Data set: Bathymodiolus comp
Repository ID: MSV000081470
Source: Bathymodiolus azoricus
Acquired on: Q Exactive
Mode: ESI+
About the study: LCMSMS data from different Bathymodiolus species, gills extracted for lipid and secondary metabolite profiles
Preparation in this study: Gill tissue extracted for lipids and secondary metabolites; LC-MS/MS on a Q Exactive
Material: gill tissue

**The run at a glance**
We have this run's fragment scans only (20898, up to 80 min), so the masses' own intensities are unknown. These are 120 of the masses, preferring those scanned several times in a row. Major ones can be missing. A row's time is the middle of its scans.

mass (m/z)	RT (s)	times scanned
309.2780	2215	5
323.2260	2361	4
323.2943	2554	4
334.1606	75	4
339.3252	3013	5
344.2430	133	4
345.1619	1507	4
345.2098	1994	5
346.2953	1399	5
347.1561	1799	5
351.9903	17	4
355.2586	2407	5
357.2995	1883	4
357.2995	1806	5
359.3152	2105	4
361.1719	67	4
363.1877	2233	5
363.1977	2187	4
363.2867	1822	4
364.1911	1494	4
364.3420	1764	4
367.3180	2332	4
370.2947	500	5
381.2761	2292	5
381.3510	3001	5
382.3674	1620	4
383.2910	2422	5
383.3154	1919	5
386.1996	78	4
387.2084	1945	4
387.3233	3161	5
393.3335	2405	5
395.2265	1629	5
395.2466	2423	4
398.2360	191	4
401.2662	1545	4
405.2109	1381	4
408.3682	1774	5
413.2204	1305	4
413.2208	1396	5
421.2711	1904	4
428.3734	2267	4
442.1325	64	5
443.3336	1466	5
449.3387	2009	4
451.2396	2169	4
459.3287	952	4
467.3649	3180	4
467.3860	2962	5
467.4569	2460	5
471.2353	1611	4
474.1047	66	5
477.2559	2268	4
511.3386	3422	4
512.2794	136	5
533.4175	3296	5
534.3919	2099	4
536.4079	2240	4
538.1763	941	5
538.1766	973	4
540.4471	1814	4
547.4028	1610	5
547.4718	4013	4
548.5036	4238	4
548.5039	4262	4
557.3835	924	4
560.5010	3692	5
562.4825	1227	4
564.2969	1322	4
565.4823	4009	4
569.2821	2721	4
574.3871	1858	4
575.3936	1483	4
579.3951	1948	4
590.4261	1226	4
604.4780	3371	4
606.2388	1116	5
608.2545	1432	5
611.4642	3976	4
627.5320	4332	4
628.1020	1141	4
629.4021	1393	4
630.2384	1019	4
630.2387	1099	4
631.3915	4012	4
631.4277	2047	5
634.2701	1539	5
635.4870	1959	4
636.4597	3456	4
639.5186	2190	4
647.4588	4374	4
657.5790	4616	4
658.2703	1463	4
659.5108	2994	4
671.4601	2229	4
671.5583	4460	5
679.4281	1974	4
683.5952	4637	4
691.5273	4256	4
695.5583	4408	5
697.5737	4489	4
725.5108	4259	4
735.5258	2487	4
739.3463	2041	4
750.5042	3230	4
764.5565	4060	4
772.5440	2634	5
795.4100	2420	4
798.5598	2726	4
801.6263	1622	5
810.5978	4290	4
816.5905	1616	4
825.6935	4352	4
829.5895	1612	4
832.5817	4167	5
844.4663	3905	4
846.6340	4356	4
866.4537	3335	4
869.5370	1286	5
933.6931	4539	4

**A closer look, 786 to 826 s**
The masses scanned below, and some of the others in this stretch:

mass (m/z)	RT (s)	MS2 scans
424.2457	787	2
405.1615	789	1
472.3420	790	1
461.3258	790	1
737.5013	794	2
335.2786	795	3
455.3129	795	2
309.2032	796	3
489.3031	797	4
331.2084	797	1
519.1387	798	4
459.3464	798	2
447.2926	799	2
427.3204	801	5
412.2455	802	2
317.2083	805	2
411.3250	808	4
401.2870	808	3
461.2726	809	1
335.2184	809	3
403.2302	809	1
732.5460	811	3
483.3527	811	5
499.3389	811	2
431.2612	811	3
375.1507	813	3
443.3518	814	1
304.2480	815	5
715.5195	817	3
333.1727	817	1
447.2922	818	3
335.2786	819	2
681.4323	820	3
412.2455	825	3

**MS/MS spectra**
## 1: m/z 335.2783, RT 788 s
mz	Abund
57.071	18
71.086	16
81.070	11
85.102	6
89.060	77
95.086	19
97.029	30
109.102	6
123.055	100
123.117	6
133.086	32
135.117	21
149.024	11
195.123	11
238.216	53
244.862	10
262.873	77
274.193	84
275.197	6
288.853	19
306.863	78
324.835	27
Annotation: Best ion formula, uncertain: C18H39O5+. Much of the strong signal is not assigned to this ion.

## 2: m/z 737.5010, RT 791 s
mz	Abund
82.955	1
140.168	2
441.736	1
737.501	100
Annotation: Ion formula C36H74NaO13+; adduct and structure open. This ion alone may not settle the call.

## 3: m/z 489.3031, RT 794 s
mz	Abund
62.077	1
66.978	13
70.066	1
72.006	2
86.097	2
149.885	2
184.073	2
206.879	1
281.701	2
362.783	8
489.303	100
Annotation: By mass alone: 86.097 C5H12N+, 70.066 C4H8N+.

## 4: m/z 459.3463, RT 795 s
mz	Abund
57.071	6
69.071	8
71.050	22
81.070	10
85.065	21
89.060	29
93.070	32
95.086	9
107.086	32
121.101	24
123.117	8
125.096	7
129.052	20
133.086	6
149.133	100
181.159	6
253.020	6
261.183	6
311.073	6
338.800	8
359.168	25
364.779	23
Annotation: Ion formula C29H47O4+; adduct and structure open.
Peaks: 57.071 C4H9+; 69.071 C5H9+; 71.050 C4H7O+; 81.070 C6H9+; 85.065 C5H9O+; 93.070 C7H9+; 95.086 C7H11+; 107.086 C8H11+; 121.101 C9H13+; 123.117 C9H15+; 125.096 C8H13O+; 149.133 C11H17+; 181.159 C12H21O+

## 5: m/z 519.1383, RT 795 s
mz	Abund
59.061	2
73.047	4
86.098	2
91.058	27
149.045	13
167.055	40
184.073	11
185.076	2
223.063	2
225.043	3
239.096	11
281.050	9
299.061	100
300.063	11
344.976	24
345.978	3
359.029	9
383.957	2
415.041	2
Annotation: Likely siloxane background ion.

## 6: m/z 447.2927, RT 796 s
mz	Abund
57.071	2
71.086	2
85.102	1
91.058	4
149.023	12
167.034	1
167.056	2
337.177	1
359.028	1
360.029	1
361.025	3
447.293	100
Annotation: Ion formula C21H44NaO8+; adduct and structure open. This ion alone may not settle the call.

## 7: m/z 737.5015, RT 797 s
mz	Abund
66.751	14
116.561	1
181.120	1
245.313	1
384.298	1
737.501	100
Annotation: Ion formula C36H74NaO13+; adduct and structure open. This ion alone may not settle the call.

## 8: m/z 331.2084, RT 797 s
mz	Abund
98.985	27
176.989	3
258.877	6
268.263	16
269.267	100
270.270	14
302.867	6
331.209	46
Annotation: Ion formula C15H32NaO6+; adduct and structure open. This ion alone may not settle the call. Much of the strong signal is not assigned to this ion.

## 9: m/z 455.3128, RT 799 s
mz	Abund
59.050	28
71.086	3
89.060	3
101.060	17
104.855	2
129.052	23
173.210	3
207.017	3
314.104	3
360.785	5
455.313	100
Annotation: By mass alone: 101.060 C5H9O2+, 89.060 C4H9O2+, 71.086 C5H11+, 59.050 C3H7O+. Ranked ion formulas (unconfirmed): C27H44NaO4+ 0.16.

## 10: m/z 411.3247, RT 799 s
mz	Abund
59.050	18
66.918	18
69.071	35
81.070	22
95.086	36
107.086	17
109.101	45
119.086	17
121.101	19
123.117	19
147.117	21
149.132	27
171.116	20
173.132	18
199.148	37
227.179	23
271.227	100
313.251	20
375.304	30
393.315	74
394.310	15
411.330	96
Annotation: Mass differences fit H2O to 393.315, 2 H2O to 375.304. By mass alone: 149.132 C11H17+, 147.117 C11H15+, 123.117 C9H15+, 121.101 C9H13+, 119.086 C9H11+, 109.101 C8H13+, 107.086 C8H11+, 95.086 C7H11+, 81.070 C6H9+, 69.071 C5H9+, 59.050 C3H7O+.

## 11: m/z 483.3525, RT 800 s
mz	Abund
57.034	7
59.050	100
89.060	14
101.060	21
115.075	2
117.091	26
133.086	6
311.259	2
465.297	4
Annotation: Tentatively PPG (8), CC(O)COC(C)COC(C)COC(C)COC(C)COC(C)COC(C)COC(C)CO (C24H50O9, [M+H]+). Likely class: Organooxygen compounds.
Chance of each structure for C24H50O9 [M+H]+: 0.57 PPG (8), CC(O)COC(C)COC(C)COC(C)COC(C)COC(C)COC(C)COC(C)CO; 0.43 other
Peaks: 57.034 C3H5O+; 59.050 C3H7O+; 89.060 C4H9O2+; 101.060 C5H9O2+; 117.091 C6H13O2+; 133.086 C6H13O3+

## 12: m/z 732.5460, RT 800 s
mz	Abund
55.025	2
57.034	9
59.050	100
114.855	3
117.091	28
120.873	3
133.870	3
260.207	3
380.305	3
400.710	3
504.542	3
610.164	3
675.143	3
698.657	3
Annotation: Tentatively PPG (12), CC(O)COC(C)COC(C)COC(C)COC(C)COC(C)COC(C)COC(C)COC(C)COC(C)COC(C)COC(C)CO or a related isomer (C36H74O13, [M+NH4]+). This ion alone may not settle the call.
Peaks: 57.034 C3H5O+; 59.050 C3H7O+; 117.091 C6H13O2+

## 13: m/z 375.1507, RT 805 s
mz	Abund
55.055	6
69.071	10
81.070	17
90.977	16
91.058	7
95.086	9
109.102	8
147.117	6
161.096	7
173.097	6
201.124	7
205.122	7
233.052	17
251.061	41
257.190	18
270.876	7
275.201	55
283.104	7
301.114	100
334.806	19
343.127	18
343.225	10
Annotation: By mass alone: 147.117 C11H15+, 109.102 C8H13+, 95.086 C7H11+, 81.070 C6H9+, 69.071 C5H9+, 55.055 C4H7+.

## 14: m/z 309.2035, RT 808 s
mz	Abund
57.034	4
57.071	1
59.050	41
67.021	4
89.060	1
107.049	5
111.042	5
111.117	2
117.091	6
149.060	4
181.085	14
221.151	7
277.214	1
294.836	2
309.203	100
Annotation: Tentatively 2,2,4-Trimethyl-1,3-pentadienol diisobutyrate, CC(C)C(=O)OCC(C)(C)C(OC(=O)C(C)C)C(C)C (C16H30O4, [M+Na]+).
Chance of each structure for C16H30O4 [M+Na]+: 0.51 2,2,4-Trimethyl-1,3-pentadienol diisobutyrate, CC(C)C(=O)OCC(C)(C)C(OC(=O)C(C)C)C(C)C; 0.49 other
Peaks: 57.034 C3H5O+; 59.050 C3H7O+; 107.049 C7H7O+; 111.042 C4H8NaO2+; 111.117 C8H15+; 117.091 C6H13O2+; 221.151 C12H22NaO2+; 309.203 precursor

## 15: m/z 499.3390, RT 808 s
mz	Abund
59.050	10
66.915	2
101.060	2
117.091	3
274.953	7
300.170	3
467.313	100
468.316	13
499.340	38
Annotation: C29H48NaO5+; most likely C29H48O5 as [M+Na]+. No structure assigned.
Peaks: 59.050 C3H7O+; 467.313 C28H44NaO4+; 499.340 precursor

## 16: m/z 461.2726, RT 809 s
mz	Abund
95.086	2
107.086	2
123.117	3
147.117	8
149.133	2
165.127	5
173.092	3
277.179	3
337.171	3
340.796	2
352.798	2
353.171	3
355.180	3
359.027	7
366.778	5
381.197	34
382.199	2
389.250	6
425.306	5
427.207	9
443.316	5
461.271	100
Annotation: Best ion formula, uncertain: C21H42NaO9+. The call may need more than this one scan.

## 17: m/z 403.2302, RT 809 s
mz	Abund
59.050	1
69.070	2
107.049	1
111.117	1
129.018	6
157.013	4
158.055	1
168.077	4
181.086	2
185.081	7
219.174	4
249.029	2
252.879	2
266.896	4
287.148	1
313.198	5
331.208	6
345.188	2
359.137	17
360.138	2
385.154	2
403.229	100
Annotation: Best ion formula, uncertain: C18H36NaO8+.

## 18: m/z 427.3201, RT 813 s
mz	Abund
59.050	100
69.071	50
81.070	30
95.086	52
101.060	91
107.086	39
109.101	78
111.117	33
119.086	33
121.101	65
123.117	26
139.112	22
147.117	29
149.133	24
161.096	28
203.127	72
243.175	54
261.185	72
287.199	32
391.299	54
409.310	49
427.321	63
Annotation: Ion formula C28H43O3+; adduct and structure open.
Peaks: 59.050 C3H7O+; 69.071 C5H9+; 81.070 C6H9+; 95.086 C7H11+; 101.060 C5H9O2+; 107.086 C8H11+; 109.101 C8H13+; 111.117 C8H15+; 119.086 C9H11+; 121.101 C9H13+; 123.117 C9H15+; 139.112 C9H15O+; 147.117 C11H15+; 149.133 C11H17+; 161.096 C11H13O+; 243.175 C17H23O+; 261.185 C17H25O2+; 391.299 C28H39O+; 409.310 C28H41O2+; 427.321 precursor

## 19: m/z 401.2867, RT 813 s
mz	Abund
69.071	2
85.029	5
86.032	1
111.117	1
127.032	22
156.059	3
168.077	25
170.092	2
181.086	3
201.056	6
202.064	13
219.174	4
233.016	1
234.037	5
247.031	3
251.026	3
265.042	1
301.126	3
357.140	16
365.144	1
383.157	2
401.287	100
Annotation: By mass alone: 168.077 C7H10N3O2+, 85.029 C4H5O2+, 69.071 C5H9+.

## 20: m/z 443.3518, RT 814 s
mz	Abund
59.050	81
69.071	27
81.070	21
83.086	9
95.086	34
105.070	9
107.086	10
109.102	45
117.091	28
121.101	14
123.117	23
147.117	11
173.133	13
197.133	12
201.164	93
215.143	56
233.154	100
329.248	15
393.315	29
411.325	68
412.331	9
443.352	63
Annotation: Ion formula C29H47O3+; adduct and structure open.
Peaks: 59.050 C3H7O+; 69.071 C5H9+; 81.070 C6H9+; 83.086 C6H11+; 95.086 C7H11+; 105.070 C8H9+; 107.086 C8H11+; 109.102 C8H13+; 117.091 C6H13O2+; 121.101 C9H13+; 123.117 C9H15+; 147.117 C11H15+; 173.133 C13H17+; 197.133 C15H17+; 201.164 C15H21+; 215.143 C15H19O+; 233.154 C15H21O2+; 329.248 C22H33O2+; 393.315 C28H41O+; 443.352 precursor

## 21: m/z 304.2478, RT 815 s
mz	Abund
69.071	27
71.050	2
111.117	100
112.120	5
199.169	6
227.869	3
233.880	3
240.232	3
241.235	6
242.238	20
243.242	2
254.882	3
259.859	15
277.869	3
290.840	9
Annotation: Tentatively 2,2,4-Trimethyl-1,3-pentadienol diisobutyrate, CC(C)C(=O)OCC(C)(C)C(OC(=O)C(C)C)C(C)C (C16H30O4, [M+NH4]+).
Chance of each structure for C16H30O4 [M+NH4]+: 0.69 2,2,4-Trimethyl-1,3-pentadienol diisobutyrate, CC(C)C(=O)OCC(C)(C)C(OC(=O)C(C)C)C(C)C; 0.05 (3-butanoyloxy-2,2,4-trimethylpentyl) butanoate, CCCC(=O)OCC(C)(C)C(OC(=O)CCC)C(C)C; 0.26 other
Peaks: 69.071 C5H9+; 111.117 C8H15+; 199.169 C12H23O2+

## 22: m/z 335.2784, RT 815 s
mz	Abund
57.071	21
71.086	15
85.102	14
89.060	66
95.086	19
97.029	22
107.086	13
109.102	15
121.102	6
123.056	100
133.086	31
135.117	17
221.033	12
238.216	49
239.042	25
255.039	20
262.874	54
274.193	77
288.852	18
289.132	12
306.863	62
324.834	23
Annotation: Best ion formula, uncertain: C18H39O5+. Much of the strong signal is not assigned to this ion.

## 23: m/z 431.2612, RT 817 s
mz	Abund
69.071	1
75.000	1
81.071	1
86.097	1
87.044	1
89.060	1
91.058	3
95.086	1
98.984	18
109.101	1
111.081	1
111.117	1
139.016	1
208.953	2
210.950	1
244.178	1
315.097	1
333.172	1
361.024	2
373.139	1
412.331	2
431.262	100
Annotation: Best ion formula, uncertain: C20H40NaO8+. This ion alone may not settle the call.
Peaks: 69.071 C5H9+; 81.071 C6H9+; 89.060 C4H9O2+; 431.262 precursor

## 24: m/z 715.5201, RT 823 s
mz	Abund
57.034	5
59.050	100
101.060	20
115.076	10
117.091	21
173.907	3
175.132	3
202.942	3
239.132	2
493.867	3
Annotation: Likely PPG (12), CC(O)COC(C)COC(C)COC(C)COC(C)COC(C)COC(C)COC(C)COC(C)COC(C)COC(C)COC(C)CO (C36H74O13, [M+H]+). Likely class: Organooxygen compounds.
Chance of each structure for C36H74O13 [M+H]+: 0.90 PPG (12), CC(O)COC(C)COC(C)COC(C)COC(C)COC(C)COC(C)COC(C)COC(C)COC(C)COC(C)COC(C)CO; 0.10 other
Peaks: 57.034 C3H5O+; 59.050 C3H7O+; 101.060 C5H9O2+; 115.076 C6H11O2+; 117.091 C6H13O2+

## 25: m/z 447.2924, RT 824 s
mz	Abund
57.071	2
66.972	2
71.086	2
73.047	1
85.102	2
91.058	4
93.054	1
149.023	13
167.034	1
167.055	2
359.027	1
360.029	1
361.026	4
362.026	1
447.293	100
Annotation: Ion formula C21H44NaO8+; adduct and structure open. This ion alone may not settle the call.

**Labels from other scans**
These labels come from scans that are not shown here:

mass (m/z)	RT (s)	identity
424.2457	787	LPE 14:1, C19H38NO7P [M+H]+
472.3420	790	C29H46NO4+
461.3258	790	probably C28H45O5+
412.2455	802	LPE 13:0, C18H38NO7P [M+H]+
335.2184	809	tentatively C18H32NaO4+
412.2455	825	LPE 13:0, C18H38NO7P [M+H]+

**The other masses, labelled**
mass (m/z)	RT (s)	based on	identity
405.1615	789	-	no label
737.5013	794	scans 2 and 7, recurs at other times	probably C36H74NaO13+ (perhaps background, or a peak's tail)
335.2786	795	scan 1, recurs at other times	tentatively C18H39O5+ (the spectrum may be mixed) (perhaps background, or a peak's tail)
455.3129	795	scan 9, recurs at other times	no label (perhaps background, or a peak's tail)
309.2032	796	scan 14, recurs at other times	tentatively 2,2,4-Trimethyl-1,3-pentadienol diisobutyrate, C16H30O4 [M+Na]+, usually a lab contaminant (perhaps background, or a peak's tail)
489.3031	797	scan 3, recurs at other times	no label (perhaps background, or a peak's tail)
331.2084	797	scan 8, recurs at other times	probably C15H32NaO6+ (the spectrum may be mixed) (perhaps background, or a peak's tail)
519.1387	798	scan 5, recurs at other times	probably a siloxane background ion (perhaps background, or a peak's tail)
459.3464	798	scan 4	C29H47O4+
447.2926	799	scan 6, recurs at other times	probably C21H44NaO8+ (perhaps background, or a peak's tail)
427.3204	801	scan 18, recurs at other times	C28H43O3+ (perhaps background, or a peak's tail)
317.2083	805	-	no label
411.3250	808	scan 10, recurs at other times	no label (perhaps background, or a peak's tail)
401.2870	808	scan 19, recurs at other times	no label (perhaps background, or a peak's tail)
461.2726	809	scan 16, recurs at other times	tentatively C21H42NaO9+ (perhaps background, or a peak's tail)
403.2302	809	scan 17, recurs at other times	tentatively C18H36NaO8+ (perhaps background, or a peak's tail)
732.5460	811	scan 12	tentatively PPG (12) or an isomer, C36H74O13 [M+NH4]+, usually a lab contaminant
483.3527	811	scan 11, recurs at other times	tentatively PPG (8), C24H50O9 [M+H]+, usually a lab contaminant (perhaps background, or a peak's tail)
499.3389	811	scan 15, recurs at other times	probably C29H48O5 [M+Na]+ (perhaps background, or a peak's tail)
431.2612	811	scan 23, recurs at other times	tentatively C20H40NaO8+ (perhaps background, or a peak's tail)
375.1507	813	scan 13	no label
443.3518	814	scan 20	C29H47O3+
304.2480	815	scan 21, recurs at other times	tentatively 2,2,4-Trimethyl-1,3-pentadienol diisobutyrate, C16H30O4 [M+NH4]+, usually a lab contaminant (perhaps background, or a peak's tail)
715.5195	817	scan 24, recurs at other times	likely PPG (12), C36H74O13 [M+H]+, usually a lab contaminant (perhaps background, or a peak's tail)
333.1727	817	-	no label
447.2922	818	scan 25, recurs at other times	probably C21H44NaO8+ (perhaps background, or a peak's tail)
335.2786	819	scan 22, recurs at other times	tentatively C18H39O5+ (the spectrum may be mixed) (perhaps background, or a peak's tail)
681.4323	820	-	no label